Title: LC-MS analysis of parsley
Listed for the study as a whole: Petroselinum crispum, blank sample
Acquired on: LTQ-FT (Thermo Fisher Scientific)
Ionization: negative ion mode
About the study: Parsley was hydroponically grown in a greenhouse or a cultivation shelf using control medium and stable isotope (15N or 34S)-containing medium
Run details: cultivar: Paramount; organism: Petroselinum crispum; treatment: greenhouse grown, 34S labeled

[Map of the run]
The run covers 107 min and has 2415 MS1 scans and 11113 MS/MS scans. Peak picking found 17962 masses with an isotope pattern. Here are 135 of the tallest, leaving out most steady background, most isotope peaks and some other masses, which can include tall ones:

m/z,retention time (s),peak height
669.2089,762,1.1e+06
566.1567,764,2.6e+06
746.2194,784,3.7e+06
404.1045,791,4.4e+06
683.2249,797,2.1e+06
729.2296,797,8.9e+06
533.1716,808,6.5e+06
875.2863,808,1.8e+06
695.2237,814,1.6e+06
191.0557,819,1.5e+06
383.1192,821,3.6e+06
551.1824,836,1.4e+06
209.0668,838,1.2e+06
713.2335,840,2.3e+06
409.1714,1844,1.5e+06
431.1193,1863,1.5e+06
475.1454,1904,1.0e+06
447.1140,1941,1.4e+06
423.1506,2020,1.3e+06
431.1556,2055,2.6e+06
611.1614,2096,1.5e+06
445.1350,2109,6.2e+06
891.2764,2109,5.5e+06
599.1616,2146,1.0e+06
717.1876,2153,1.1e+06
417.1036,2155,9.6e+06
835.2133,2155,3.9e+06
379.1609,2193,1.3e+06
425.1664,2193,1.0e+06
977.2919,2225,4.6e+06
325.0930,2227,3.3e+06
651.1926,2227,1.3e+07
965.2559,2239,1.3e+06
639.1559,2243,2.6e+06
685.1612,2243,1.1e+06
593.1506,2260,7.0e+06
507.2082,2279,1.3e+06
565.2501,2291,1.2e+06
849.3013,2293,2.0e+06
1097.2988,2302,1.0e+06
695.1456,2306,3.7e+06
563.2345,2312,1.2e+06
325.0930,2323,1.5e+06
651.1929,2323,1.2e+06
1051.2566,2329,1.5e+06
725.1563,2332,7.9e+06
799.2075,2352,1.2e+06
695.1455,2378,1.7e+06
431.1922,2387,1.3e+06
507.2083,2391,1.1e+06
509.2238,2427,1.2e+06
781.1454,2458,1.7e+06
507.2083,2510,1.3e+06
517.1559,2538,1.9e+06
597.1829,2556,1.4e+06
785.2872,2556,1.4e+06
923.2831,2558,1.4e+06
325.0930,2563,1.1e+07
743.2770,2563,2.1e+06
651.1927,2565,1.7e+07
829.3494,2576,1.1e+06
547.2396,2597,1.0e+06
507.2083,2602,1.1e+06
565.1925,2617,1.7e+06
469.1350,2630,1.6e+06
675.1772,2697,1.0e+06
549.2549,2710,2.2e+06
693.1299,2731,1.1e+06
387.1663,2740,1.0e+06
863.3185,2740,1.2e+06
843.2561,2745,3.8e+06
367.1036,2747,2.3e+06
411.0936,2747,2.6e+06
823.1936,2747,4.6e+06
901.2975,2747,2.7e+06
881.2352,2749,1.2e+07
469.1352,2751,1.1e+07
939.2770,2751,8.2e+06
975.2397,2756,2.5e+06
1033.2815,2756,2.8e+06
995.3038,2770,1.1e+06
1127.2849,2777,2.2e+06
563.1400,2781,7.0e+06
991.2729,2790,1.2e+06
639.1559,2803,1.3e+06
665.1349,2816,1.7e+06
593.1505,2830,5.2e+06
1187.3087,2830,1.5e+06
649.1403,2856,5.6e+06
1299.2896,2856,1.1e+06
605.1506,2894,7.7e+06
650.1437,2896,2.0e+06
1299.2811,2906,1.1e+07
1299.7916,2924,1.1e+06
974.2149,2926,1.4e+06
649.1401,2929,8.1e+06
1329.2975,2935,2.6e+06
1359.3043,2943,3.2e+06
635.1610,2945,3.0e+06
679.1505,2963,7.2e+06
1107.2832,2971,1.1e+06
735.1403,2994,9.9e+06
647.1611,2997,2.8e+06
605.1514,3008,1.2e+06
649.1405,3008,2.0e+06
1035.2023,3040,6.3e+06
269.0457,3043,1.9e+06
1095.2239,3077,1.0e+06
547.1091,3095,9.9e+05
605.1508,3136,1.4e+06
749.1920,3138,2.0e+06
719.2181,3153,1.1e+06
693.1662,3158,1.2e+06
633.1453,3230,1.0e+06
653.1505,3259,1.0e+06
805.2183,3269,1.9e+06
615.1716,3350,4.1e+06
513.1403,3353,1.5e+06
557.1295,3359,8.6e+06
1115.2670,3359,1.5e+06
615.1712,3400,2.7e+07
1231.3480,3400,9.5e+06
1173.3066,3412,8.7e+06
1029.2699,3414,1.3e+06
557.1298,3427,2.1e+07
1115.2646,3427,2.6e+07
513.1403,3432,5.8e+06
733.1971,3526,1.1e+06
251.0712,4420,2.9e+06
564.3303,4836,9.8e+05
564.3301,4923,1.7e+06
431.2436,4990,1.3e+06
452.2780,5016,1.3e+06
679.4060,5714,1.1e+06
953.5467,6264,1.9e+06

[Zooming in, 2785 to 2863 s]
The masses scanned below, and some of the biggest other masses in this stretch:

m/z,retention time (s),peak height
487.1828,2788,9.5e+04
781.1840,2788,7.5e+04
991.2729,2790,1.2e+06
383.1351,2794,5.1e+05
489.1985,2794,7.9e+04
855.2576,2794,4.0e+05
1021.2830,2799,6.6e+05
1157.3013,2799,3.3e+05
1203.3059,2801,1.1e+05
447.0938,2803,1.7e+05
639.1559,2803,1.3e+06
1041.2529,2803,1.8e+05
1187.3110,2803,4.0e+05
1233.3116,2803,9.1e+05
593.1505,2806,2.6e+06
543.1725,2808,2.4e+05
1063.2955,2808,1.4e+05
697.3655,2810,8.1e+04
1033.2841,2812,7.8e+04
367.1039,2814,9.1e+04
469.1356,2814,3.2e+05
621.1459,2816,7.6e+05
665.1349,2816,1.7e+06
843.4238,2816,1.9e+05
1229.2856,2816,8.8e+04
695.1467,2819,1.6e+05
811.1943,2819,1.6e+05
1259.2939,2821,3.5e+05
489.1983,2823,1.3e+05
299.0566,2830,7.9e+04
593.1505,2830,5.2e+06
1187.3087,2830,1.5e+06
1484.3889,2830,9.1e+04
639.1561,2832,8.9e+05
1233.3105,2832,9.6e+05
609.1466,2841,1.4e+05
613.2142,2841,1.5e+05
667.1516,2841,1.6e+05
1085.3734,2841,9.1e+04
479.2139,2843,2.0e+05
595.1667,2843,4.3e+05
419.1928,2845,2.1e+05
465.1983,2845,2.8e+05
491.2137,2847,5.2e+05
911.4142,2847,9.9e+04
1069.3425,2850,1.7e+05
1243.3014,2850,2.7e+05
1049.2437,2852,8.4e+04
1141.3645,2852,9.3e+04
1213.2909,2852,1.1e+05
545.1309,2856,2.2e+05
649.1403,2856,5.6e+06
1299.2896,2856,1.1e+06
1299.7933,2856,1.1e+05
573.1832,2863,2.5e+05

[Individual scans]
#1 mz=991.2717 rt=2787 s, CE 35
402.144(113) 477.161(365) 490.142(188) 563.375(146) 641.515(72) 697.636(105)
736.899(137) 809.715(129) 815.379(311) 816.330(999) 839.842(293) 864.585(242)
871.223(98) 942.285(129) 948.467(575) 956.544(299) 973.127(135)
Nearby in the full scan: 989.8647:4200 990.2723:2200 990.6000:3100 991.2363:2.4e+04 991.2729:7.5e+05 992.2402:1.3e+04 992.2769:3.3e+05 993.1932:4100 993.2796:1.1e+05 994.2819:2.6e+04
Tentative composition C45H51O25-. This scan alone may not settle the call. Much of the strong signal is not assigned to this ion.

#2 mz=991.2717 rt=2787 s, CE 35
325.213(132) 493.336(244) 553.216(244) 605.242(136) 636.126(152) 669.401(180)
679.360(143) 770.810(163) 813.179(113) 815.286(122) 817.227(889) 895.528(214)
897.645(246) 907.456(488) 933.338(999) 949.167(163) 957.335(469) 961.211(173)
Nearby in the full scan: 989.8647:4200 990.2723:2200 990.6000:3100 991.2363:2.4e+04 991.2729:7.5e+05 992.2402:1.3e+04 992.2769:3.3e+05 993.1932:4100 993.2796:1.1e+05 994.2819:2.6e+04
Tentative composition C45H51O25-. Much of the strong signal is not assigned to this ion.

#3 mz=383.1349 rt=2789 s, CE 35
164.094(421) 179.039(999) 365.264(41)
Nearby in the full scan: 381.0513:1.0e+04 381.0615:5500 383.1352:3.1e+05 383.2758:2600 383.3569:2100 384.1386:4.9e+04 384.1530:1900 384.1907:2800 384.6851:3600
Tentative composition C18H23O9-. This scan alone may not settle the call. Much of the strong signal is not assigned to this ion.

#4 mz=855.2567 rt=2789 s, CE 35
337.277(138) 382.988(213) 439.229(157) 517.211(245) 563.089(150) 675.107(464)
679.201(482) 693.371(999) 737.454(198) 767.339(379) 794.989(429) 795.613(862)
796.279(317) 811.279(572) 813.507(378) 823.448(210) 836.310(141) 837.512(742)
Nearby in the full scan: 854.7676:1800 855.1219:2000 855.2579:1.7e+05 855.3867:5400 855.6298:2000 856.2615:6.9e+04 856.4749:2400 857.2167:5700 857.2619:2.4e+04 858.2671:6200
Tentative composition C38H47O22-. Much of the strong signal is not assigned to this ion.

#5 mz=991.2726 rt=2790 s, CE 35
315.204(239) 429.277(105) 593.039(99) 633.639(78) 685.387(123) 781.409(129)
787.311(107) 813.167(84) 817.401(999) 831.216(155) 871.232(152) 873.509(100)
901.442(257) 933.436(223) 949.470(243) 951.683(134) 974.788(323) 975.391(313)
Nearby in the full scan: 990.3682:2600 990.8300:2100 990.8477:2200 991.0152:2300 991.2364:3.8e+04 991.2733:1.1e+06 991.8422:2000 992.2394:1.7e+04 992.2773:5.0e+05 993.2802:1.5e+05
Tentative composition C45H51O25-. This scan alone may not settle the call. Much of the strong signal is not assigned to this ion.

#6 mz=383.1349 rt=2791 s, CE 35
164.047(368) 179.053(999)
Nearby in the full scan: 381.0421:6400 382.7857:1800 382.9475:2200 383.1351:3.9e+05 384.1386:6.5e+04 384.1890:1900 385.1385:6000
Tentative composition C18H23O9-. Much of the strong signal is not assigned to this ion.

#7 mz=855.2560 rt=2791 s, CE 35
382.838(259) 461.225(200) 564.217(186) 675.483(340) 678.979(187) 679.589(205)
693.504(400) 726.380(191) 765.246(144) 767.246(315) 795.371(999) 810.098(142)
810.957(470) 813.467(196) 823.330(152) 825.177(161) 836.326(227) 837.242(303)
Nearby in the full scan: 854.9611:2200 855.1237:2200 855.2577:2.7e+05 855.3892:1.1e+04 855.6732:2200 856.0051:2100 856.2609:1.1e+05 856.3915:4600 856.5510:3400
Tentative composition C38H47O22-. Much of the strong signal is not assigned to this ion.

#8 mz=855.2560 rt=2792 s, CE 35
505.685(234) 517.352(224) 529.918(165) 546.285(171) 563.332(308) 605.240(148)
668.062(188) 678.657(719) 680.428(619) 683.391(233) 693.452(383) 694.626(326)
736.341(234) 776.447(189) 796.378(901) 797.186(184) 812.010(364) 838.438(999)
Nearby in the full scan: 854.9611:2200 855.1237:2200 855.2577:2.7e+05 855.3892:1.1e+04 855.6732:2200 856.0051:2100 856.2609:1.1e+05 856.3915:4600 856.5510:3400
Tentative composition C38H47O22-. Much of the strong signal is not assigned to this ion.

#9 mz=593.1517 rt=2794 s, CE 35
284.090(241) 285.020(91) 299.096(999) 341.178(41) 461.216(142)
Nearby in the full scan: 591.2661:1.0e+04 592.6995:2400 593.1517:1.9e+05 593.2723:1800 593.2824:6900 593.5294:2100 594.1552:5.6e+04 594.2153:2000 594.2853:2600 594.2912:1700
Tentative composition C27H29O15-. This scan alone may not settle the call.

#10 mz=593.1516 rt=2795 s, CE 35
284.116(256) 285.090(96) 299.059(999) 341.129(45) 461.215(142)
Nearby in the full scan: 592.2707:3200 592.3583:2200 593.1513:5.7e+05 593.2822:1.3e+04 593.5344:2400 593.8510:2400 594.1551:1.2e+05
Tentative composition C27H29O15-. This scan alone may not settle the call.

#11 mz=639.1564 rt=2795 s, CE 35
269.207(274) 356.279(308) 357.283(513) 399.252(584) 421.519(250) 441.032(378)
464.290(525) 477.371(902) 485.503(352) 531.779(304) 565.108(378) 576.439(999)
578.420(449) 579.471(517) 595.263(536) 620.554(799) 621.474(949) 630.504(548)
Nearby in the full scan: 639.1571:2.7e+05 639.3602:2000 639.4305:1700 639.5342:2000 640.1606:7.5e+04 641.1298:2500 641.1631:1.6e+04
Tentative composition C28H31O17-. Much of the strong signal is not assigned to this ion.

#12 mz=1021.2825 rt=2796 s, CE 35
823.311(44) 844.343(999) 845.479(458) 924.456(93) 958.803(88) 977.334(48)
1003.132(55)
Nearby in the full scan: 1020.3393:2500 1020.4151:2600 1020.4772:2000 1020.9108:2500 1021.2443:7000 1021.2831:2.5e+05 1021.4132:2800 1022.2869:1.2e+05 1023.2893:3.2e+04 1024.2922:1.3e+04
Tentative composition C46H53O26-. This scan alone may not settle the call. Much of the strong signal is not assigned to this ion.

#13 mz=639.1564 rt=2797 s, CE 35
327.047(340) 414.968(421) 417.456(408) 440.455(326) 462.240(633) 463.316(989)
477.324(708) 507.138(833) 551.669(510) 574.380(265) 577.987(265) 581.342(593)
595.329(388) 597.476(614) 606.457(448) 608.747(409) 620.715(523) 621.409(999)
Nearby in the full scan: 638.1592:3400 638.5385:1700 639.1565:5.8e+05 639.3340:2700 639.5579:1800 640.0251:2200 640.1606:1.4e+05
Tentative composition C28H31O17-. Much of the strong signal is not assigned to this ion.

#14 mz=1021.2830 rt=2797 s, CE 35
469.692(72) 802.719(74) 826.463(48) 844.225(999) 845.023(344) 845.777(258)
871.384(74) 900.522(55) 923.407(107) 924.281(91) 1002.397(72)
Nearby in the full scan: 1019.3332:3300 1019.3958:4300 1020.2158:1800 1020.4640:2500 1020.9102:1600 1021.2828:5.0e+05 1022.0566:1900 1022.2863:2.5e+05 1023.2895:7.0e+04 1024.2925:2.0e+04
Tentative composition C46H53O26-. This scan alone may not settle the call.
Chance of each structure:
  COc1cc(C=CC(=O)OCC2OC(OC3C(Oc4c(-c5ccc(O)cc5)oc5cc(OC6OC(C)C(O)C(O)C6O)cc(O)c5c4=O)OC(CO)C(O)C3O)C(O)C(O)C2O)cc(OC)c1O as [M+CH3COO]- 0.08
  COc1cc(C=CC(=O)OCC2OC(OC3C(Oc4c(-c5ccc(O)c(OC)c5)oc5cc(OC6OC(C)C(O)C(O)C6O)cc(O)c5c4=O)OC(CO)C(O)C3O)C(O)C(O)C2O)ccc1O as [M+CH3COO]- 0.05
  COc1cc(O)c2c(=O)c(OC3OC(COC4OC(C)C(O)C(O)C4O)C(O)C(O)C3OC3OC(COC(=O)C=Cc4cc(OC)c(O)c(OC)c4)C(O)C(O)C3O)c(-c3ccc(O)cc3)oc2c1 as [M+HCOO]- 0.03
  none of these 0.84

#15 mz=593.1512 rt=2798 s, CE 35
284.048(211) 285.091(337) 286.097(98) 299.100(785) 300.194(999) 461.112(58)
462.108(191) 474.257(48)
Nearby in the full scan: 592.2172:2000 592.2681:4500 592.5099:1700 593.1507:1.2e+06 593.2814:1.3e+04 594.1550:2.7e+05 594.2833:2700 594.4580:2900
Tentative composition C27H29O15-. This scan alone may not settle the call.
Annotated peaks:
  299.100 C10H19O10-
  285.091 C20H13O2-

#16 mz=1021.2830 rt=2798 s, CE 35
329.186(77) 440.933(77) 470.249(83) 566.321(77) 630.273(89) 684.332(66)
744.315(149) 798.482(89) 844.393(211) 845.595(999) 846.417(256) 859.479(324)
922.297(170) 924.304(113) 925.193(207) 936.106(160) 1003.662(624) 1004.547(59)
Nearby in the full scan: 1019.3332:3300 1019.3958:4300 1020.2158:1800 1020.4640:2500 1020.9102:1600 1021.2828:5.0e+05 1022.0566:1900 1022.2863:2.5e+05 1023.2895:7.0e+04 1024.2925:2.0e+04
Tentative composition C46H53O26-. This scan alone may not settle the call. Much of the strong signal is not assigned to this ion.

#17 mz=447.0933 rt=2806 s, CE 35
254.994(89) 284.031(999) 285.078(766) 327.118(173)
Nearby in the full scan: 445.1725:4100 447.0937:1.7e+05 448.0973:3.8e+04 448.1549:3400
The ion is C21H19O11-. This scan alone may not settle the call.

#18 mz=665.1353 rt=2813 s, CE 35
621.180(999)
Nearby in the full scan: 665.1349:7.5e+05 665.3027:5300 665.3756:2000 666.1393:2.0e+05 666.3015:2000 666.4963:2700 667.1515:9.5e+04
Tentative composition C29H29O18-. This scan alone may not settle the call. Much of the strong signal is not assigned to this ion.

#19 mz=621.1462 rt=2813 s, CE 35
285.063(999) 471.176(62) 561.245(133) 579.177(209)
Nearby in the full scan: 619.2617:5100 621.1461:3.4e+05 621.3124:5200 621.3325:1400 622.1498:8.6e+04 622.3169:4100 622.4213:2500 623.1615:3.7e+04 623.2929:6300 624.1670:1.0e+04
Tentative composition C28H29O16-.
Annotated peaks:
  285.063 C12H13O8-

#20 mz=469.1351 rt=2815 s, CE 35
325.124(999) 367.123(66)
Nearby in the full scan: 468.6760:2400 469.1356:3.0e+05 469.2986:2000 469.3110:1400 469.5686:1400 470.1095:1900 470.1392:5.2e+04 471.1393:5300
Tentative composition C21H25O12-. This scan alone may not settle the call. Much of the strong signal is not assigned to this ion.

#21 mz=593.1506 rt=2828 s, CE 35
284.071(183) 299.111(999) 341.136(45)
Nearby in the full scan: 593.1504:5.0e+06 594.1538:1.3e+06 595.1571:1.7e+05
Tentative composition C27H29O15-. This scan alone may not settle the call.

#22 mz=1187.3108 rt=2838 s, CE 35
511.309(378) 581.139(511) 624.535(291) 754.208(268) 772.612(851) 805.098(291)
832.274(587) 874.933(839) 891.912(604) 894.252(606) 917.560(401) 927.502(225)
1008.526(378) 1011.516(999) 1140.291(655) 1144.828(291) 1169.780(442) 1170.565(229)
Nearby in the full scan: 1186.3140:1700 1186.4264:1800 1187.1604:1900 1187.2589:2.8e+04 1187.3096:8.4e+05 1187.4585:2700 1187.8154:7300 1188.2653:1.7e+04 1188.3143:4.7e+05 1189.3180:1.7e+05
Tentative composition C54H59O30-. This scan alone may not settle the call. Much of the strong signal is not assigned to this ion.

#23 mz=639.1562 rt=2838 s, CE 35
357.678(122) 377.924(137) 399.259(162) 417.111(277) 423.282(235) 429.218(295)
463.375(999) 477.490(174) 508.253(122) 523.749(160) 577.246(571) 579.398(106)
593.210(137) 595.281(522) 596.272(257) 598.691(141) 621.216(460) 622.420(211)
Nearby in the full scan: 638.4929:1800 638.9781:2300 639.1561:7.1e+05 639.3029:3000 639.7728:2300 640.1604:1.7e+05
Tentative composition C28H31O17-. Much of the strong signal is not assigned to this ion.

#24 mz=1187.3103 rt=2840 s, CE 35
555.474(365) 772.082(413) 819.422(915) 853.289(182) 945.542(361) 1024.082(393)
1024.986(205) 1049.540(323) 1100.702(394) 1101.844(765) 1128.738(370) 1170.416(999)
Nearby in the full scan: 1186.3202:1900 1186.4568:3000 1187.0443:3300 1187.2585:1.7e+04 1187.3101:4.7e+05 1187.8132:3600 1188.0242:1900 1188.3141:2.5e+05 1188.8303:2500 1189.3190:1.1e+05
The ion is C54H59O30-. This ion alone may not settle the call. Much of the strong signal is not assigned to this ion.

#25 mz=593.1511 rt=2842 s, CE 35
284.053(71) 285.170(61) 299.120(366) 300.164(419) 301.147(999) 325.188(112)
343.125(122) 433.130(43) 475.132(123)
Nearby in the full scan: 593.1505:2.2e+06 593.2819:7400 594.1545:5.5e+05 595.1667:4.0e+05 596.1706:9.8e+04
Tentative composition C27H29O15-. This scan alone may not settle the call.

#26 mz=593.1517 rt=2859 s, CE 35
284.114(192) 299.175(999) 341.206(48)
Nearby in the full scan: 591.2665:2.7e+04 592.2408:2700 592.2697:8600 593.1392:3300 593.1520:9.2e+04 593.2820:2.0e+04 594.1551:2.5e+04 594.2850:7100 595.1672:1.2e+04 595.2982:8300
The ion is C27H29O15-. This scan alone may not settle the call. Much of the strong signal is not assigned to this ion.

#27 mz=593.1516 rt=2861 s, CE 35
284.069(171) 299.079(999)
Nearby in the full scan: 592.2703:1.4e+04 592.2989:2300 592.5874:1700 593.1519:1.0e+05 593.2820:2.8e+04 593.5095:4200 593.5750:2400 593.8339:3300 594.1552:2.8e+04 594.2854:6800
The ion is C27H29O15-.
Annotated peaks:
  299.079 C13H15O8-
  284.069 C16H12O5-•

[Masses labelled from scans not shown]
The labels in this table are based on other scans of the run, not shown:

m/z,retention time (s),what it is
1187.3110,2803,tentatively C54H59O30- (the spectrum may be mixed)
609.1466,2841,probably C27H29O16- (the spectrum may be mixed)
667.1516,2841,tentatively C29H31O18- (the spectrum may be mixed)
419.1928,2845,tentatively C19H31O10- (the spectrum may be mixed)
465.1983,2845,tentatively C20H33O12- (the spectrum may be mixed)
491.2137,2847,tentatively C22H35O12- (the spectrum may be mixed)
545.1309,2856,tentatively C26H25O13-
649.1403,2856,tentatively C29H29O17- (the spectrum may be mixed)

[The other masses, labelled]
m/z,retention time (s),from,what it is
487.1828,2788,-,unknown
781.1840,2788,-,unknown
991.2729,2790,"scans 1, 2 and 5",tentatively C45H51O25- (the spectrum may be mixed)
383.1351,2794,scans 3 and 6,tentatively C18H23O9- (the spectrum may be mixed)
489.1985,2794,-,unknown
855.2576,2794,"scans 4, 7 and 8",tentatively C38H47O22- (the spectrum may be mixed)
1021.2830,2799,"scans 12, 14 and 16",tentatively C46H53O26- (the spectrum may be mixed)
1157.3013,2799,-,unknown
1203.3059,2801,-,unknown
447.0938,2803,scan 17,probably C21H19O11-
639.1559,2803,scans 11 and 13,tentatively C28H31O17- (the spectrum may be mixed)
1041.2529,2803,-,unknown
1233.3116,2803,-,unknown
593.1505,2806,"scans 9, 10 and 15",tentatively C27H29O15-
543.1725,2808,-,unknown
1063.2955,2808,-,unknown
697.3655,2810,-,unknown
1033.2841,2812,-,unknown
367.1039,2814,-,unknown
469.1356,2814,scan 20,tentatively C21H25O12- (the spectrum may be mixed)
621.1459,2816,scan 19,tentatively C28H29O16-
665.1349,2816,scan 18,tentatively C29H29O18- (the spectrum may be mixed)
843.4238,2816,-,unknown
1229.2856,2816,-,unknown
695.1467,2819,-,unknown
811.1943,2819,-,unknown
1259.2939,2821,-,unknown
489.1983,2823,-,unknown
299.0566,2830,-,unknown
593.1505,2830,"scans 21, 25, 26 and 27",tentatively C27H29O15-
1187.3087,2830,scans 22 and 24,tentatively C54H59O30- (the spectrum may be mixed)
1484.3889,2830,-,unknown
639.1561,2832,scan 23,tentatively C28H31O17- (the spectrum may be mixed)
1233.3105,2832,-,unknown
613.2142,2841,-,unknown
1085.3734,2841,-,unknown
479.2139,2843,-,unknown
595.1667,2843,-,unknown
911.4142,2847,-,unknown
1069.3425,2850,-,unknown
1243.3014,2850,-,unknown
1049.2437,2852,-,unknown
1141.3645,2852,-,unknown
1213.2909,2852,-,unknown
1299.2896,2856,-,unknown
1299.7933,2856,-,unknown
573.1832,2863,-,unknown